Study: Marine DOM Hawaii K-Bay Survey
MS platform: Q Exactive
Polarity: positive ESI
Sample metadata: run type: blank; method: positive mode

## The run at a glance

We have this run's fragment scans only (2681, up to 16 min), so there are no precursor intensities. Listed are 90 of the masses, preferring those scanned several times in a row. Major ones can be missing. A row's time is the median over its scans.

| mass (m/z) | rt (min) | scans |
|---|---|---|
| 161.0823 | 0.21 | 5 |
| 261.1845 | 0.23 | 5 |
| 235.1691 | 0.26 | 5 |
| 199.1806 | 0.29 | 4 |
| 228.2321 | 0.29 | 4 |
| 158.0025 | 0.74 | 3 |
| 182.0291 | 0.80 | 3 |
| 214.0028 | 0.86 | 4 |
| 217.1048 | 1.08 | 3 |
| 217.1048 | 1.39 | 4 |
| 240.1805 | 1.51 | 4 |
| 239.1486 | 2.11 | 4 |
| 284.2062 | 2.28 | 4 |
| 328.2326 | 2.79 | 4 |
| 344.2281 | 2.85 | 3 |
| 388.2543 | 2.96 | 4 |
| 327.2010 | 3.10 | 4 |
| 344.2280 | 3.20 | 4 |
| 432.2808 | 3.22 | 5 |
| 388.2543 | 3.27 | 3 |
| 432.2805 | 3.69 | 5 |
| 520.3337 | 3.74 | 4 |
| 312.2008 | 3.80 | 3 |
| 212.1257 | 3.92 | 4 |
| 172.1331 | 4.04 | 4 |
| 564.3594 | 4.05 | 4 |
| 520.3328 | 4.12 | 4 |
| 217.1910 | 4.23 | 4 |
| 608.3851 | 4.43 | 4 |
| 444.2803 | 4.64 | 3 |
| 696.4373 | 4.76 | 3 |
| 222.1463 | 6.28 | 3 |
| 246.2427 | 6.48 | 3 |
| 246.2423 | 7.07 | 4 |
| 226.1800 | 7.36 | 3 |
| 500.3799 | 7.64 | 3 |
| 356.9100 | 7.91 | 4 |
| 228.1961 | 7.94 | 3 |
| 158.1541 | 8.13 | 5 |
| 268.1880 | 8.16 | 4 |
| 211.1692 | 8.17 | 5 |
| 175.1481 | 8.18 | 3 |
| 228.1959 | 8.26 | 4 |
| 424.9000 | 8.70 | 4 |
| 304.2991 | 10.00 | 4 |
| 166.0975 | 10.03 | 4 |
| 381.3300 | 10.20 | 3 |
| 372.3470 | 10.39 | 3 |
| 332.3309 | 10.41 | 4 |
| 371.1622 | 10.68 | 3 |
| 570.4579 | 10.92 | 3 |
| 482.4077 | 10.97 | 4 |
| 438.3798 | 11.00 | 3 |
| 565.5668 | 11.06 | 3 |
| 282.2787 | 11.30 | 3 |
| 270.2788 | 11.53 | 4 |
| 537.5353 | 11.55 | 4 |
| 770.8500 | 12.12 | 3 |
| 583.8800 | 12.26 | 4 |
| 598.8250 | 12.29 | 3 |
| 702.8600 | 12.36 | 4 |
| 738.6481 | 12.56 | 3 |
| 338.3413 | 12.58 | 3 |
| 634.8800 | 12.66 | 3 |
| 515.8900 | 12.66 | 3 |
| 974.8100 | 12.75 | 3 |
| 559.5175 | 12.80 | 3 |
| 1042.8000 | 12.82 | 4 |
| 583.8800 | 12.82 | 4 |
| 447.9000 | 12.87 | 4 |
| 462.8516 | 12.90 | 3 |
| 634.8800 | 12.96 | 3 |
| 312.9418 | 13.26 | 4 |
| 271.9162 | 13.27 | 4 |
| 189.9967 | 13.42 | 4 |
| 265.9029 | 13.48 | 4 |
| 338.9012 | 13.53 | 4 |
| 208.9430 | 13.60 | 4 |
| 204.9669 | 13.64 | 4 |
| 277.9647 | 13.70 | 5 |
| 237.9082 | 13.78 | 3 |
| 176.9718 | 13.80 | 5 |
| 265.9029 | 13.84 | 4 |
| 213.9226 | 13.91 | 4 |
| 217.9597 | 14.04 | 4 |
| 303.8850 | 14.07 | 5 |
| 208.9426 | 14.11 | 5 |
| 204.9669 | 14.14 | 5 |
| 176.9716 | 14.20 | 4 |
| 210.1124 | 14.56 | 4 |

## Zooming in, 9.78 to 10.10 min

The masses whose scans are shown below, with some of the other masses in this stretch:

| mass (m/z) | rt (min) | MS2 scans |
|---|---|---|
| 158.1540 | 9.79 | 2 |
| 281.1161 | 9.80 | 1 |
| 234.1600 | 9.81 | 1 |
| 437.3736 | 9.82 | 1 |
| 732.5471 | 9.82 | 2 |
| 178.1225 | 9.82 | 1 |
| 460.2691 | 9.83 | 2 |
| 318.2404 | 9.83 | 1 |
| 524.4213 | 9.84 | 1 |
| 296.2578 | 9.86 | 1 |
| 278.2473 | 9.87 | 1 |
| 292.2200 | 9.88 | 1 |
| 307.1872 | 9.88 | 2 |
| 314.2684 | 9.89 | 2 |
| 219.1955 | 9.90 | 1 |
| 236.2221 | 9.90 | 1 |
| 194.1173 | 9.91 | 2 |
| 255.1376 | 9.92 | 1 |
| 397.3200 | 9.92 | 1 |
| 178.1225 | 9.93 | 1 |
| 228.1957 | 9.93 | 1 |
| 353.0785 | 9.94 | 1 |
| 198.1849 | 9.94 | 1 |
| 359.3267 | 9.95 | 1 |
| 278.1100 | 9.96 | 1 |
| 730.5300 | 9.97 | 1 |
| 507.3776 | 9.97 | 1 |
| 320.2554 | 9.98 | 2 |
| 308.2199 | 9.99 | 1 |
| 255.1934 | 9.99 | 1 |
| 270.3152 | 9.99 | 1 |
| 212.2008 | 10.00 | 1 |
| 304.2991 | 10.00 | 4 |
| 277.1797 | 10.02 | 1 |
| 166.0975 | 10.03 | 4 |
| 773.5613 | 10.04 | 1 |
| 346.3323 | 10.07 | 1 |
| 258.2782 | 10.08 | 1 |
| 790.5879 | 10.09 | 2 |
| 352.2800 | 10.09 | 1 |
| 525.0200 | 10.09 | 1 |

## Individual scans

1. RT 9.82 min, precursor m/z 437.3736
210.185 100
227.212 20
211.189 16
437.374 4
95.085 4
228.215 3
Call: Composition C26H49N2O3+; not identified further.
Peak formulas, by exact mass: 210.185: C13H24NO+ | 227.212: C13H27N2O+ | 437.374: C26H49N2O3+ (precursor)

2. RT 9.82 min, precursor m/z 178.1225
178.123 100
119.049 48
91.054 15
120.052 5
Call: Composition C11H16NO+; not identified further.
Peak formulas, by exact mass: 91.054: C7H7+ (loss of C4H9NO) | 119.049: C8H7O+ (loss of C3H9N) | 178.123: C11H16NO+ (precursor)

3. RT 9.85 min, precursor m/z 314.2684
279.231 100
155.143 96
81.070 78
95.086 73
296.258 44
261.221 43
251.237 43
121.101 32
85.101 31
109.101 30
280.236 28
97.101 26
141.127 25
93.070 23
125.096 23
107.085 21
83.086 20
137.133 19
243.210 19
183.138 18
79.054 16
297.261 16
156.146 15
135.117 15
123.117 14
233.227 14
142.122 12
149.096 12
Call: Composition C18H36NO3+; not identified further.
Peak formulas, by exact mass: 79.054: C6H7+ | 81.070: C6H9+ | 83.086: C6H11+ | 85.101: C6H13+ | 93.070: C7H9+ | 95.086: C7H11+ | 97.101: C7H13+ | 107.085: C8H11+ | 109.101: C8H13+ | 121.101: C9H13+ | 123.117: C9H15+ | 125.096: C8H13O+ | 135.117: C10H15+ | 137.133: C10H17+ | 141.127: C9H17O+ | 149.096: C10H13O+ | 155.143: C10H19O+ | 183.138: C11H19O2+ | 233.227: C17H29+ | 243.210: C18H27+ | 251.237: C17H31O+ (loss of CH5NO2) | 261.221: C18H29O+ (loss of 2 H2O + NH3) | 279.231: C18H31O2+ (loss of H2O + NH3) | 296.258: C18H34NO2+ (loss of H2O)

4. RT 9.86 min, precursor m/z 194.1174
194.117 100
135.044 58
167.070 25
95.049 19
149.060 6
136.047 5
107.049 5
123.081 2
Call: Composition C11H16NO2+; not identified further.
Peak formulas, by exact mass: 95.049: C6H7O+ (loss of C5H9NO) | 107.049: C7H7O+ (loss of C4H9NO) | 123.081: C8H11O+ (loss of C3H5NO) | 135.044: C8H7O2+ (loss of C3H9N) | 149.060: C9H9O2+ (loss of C2H7N) | 194.117: C11H16NO2+ (precursor)

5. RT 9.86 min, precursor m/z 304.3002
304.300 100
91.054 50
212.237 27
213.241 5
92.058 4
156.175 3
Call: [M]+ of C21H38N: Benzododecinium, CCCCCCCCCCCC[N+](C)(C)Cc1ccccc1, or an isomer much like it. Class: Benzene and substituted derivatives.
Peak formulas, by exact mass: 91.054: C7H7+ | 156.175: C10H22N+ | 212.237: C14H30N+ (loss of C7H8) | 304.300: C21H38N+ (precursor)

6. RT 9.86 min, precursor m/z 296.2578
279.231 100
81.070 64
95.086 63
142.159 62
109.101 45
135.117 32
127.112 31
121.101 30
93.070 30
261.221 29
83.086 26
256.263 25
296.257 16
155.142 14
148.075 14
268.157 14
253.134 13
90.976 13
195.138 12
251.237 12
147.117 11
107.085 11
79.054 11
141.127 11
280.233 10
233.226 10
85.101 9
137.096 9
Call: Composition C18H34NO2+; not identified further.
Peak formulas, by exact mass: 79.054: C6H7+ | 81.070: C6H9+ | 83.086: C6H11+ | 85.101: C6H13+ | 93.070: C7H9+ | 95.086: C7H11+ | 107.085: C8H11+ | 109.101: C8H13+ | 121.101: C9H13+ | 127.112: C8H15O+ | 135.117: C10H15+ | 137.096: C9H13O+ | 141.127: C9H17O+ | 147.117: C11H15+ | 155.142: C10H19O+ | 195.138: C12H19O2+ | 233.226: C17H29+ (loss of CH5NO2) | 251.237: C17H31O+ (loss of CH3NO) | 261.221: C18H29O+ (loss of H2O + NH3) | 279.231: C18H31O2+ (loss of NH3) | 296.257: C18H34NO2+ (precursor)

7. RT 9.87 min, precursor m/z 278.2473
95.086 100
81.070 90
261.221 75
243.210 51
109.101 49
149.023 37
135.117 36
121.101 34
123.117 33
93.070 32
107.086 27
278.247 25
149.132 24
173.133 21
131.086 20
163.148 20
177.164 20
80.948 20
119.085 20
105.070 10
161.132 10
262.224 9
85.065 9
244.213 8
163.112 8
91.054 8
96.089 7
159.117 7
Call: Composition C18H32NO+; not identified further.
Peak formulas, by exact mass: 81.070: C6H9+ | 85.065: C5H9O+ | 91.054: C7H7+ | 93.070: C7H9+ | 95.086: C7H11+ | 105.070: C8H9+ | 107.086: C8H11+ | 109.101: C8H13+ | 119.085: C9H11+ | 121.101: C9H13+ | 123.117: C9H15+ | 131.086: C10H11+ | 135.117: C10H15+ | 149.132: C11H17+ | 161.132: C12H17+ | 163.112: C11H15O+ | 163.148: C12H19+ | 177.164: C13H21+ | 243.210: C18H27+ (loss of H2O + NH3) | 261.221: C18H29O+ (loss of NH3) | 278.247: C18H32NO+ (precursor)

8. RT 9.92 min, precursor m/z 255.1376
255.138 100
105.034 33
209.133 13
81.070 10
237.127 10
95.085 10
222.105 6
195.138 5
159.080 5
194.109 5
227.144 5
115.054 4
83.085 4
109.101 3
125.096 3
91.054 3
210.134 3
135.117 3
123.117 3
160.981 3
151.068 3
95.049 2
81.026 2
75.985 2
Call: Composition C17H19O2+; not identified further.
Peak formulas, by exact mass: 81.070: C6H9+ | 83.085: C6H11+ | 91.054: C7H7+ | 95.049: C6H7O+ | 95.085: C7H11+ | 105.034: C7H5O+ | 109.101: C8H13+ | 115.054: C9H7+ | 123.117: C9H15+ | 125.096: C8H13O+ | 135.117: C10H15+ | 159.080: C11H11O+ (loss of C6H8O) | 194.109: C15H14+• | 209.133: C16H17+ (loss of CH2O2) | 222.105: C16H14O+• | 227.144: C16H19O+ (loss of CO) | 237.127: C17H17O+ (loss of H2O) | 255.138: C17H19O2+ (precursor)

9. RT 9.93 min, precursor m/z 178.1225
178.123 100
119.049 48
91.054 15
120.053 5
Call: Composition C11H16NO+; not identified further.
Peak formulas, by exact mass: 91.054: C7H7+ (loss of C4H9NO) | 119.049: C8H7O+ (loss of C3H9N) | 178.123: C11H16NO+ (precursor)

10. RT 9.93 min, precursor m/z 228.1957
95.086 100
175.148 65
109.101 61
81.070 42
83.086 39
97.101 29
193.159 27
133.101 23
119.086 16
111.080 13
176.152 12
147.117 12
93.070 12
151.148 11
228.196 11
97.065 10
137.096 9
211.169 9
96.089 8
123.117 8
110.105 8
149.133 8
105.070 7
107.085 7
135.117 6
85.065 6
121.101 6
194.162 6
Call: Composition C13H26NO2+; not identified further. Class: Fatty Acyls.
Peak formulas, by exact mass: 81.070: C6H9+ | 83.086: C6H11+ | 85.065: C5H9O+ | 93.070: C7H9+ | 95.086: C7H11+ | 97.065: C6H9O+ | 97.101: C7H13+ | 105.070: C8H9+ | 107.085: C8H11+ | 109.101: C8H13+ | 111.080: C7H11O+ | 119.086: C9H11+ | 121.101: C9H13+ | 123.117: C9H15+ | 133.101: C10H13+ | 135.117: C10H15+ | 147.117: C11H15+ | 149.133: C11H17+ | 151.148: C11H19+ (loss of C2H7NO2) | 175.148: C13H19+ (loss of 2 H2O + NH3) | 193.159: C13H21O+ (loss of H2O + NH3) | 211.169: C13H23O2+ (loss of NH3) | 228.196: C13H26NO2+ (precursor)

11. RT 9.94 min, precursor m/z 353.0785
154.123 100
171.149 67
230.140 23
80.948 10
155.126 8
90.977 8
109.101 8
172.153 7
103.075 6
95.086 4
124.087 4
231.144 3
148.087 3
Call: Small ions: 109.101 C8H13+, 103.075 C5H11O2+.

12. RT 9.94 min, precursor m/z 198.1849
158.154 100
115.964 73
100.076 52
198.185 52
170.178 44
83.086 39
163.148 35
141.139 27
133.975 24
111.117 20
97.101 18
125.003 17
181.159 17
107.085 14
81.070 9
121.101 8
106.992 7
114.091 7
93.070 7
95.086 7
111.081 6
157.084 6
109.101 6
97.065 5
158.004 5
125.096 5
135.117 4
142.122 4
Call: Ion C12H24NO+, likely [M+H]+ of C12H23NO; structure open.
Peak formulas, by exact mass: 81.070: C6H9+ | 83.086: C6H11+ | 93.070: C7H9+ | 95.086: C7H11+ | 97.065: C6H9O+ | 97.101: C7H13+ | 100.076: C5H10NO+ (loss of C7H14) | 107.085: C8H11+ | 109.101: C8H13+ (loss of C4H11NO) | 111.081: C7H11O+ (loss of C5H13N) | 111.117: C8H15+ (loss of C4H9NO) | 114.091: C6H12NO+ (loss of C6H12) | 121.101: C9H13+ | 125.096: C8H13O+ (loss of C4H11N) | 135.117: C10H15+ | 142.122: C8H16NO+ (loss of C4H8) | 158.154: C9H20NO+ (loss of C3H4) | 163.148: C12H19+ (loss of H2O + NH3) | 181.159: C12H21O+ (loss of NH3) | 198.185: C12H24NO+ (precursor)

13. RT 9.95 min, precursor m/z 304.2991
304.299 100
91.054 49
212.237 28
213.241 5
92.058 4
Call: [M]+ of C21H38N: Benzododecinium, CCCCCCCCCCCC[N+](C)(C)Cc1ccccc1, or an isomer much like it. Class: Benzene and substituted derivatives.
Peak formulas, by exact mass: 91.054: C7H7+ | 212.237: C14H30N+ (loss of C7H8) | 304.299: C21H38N+ (precursor)

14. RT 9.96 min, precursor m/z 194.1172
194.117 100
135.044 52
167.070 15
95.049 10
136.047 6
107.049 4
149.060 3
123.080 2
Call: Composition C11H16NO2+; not identified further.
Peak formulas, by exact mass: 95.049: C6H7O+ (loss of C5H9NO) | 107.049: C7H7O+ (loss of C4H9NO) | 123.080: C8H11O+ (loss of C3H5NO) | 135.044: C8H7O2+ (loss of C3H9N) | 149.060: C9H9O2+ (loss of C2H7N) | 194.117: C11H16NO2+ (precursor)

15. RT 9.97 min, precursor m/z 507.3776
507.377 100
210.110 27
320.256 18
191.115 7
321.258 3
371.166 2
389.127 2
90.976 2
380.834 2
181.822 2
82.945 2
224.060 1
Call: Ion formula probably C27H52N2NaO5+.
Peak formulas, by exact mass: 191.115: C9H16N2NaO+ | 210.110: C9H17NNaO3+ | 320.256: C18H35NNaO2+ | 507.377: C27H52N2NaO5+ (precursor)

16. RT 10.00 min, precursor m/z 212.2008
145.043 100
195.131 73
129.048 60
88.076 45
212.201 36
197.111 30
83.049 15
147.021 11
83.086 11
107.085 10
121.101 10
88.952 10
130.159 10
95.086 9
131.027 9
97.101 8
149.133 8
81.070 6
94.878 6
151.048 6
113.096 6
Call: Ion formula probably C13H26NO+. Much of the strong signal is not assigned to this ion.

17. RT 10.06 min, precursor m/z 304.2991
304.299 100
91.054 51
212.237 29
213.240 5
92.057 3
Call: [M]+ of C21H38N: Benzododecinium, CCCCCCCCCCCC[N+](C)(C)Cc1ccccc1, or an isomer much like it. Class: Benzene and substituted derivatives.
Peak formulas, by exact mass: 91.054: C7H7+ | 212.237: C14H30N+ (loss of C7H8) | 304.299: C21H38N+ (precursor)

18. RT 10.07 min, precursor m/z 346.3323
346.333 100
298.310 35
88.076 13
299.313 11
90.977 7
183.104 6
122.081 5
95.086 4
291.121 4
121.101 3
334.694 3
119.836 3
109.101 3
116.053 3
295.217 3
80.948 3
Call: Small ions: 122.081 C4H12NO3+, 121.101 C9H13+, 109.101 C8H13+, 95.086 C7H11+, 88.076 C4H10NO+.

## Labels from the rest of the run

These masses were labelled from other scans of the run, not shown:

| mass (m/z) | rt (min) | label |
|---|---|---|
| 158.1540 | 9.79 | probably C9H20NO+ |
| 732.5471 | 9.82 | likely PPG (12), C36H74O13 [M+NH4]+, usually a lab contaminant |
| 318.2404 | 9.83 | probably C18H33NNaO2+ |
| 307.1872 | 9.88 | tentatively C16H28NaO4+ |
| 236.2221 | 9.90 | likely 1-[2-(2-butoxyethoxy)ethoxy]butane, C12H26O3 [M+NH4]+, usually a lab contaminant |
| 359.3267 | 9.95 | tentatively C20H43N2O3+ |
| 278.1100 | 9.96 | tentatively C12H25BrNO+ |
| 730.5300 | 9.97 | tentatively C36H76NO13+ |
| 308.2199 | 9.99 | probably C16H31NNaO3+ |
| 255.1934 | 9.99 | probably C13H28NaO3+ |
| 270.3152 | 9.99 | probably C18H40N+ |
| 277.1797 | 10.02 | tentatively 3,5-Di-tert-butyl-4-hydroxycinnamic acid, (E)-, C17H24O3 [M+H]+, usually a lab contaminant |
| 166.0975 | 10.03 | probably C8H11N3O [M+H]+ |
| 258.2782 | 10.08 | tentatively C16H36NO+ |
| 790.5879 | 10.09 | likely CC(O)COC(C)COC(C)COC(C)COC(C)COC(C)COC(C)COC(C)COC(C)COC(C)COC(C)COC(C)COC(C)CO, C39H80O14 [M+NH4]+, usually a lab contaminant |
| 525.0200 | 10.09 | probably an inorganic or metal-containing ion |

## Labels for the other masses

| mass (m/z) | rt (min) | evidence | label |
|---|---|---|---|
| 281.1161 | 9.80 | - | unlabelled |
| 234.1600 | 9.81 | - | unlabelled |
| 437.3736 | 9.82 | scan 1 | C26H49N2O3+ |
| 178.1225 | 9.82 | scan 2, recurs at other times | C11H16NO+ (perhaps background, or a peak's tail) |
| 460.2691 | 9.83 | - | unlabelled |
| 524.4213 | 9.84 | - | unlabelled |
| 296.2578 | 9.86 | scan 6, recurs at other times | C18H34NO2+ (perhaps background, or a peak's tail) |
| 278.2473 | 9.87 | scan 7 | C18H32NO+ |
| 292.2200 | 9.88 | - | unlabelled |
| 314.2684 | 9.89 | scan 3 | C18H36NO3+ |
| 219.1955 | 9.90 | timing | probably [M+H]+ of the molecule that gives 236.2221 (likely 1-[2-(2-butoxyethoxy)ethoxy]butane), usually a lab contaminant |
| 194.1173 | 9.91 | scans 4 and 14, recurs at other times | C11H16NO2+ (perhaps background, or a peak's tail) |
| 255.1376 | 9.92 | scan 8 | C17H19O2+ |
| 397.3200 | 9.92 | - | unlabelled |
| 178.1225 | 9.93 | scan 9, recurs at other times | C11H16NO+ (perhaps background, or a peak's tail) |
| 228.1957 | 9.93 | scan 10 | C13H26NO2+ |
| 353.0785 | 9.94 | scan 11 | unlabelled |
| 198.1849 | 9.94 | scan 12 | probably C12H23NO [M+H]+ |
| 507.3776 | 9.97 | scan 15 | tentatively C27H52N2NaO5+ |
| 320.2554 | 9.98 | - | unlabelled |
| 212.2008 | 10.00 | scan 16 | tentatively C13H26NO+ (the spectrum may be mixed) |
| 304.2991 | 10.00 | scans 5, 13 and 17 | Benzododecinium or an isomer, C21H38N [M]+, usually a lab contaminant |
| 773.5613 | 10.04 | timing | probably [M+H]+ of the molecule that gives 790.5879 (C39H80O14), usually a lab contaminant |
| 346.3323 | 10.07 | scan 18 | unlabelled |
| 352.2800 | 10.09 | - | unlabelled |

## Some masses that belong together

- At 9.90 min, 2 masses probably come from one molecule, likely 1-[2-(2-butoxyethoxy)ethoxy]butane (C12H26O3), usually a lab contaminant: 236.2221 [M+NH4]+ and 219.1955 [M+H]+.
- At 10.09 min, 2 masses probably come from one molecule, likely CC(O)COC(C)COC(C)COC(C)COC(C)COC(C)COC(C)COC(C)COC(C)COC(C)COC(C)COC(C)COC(C)CO (C39H80O14), usually a lab contaminant: 790.5879 [M+NH4]+ and 773.5613 [M+H]+.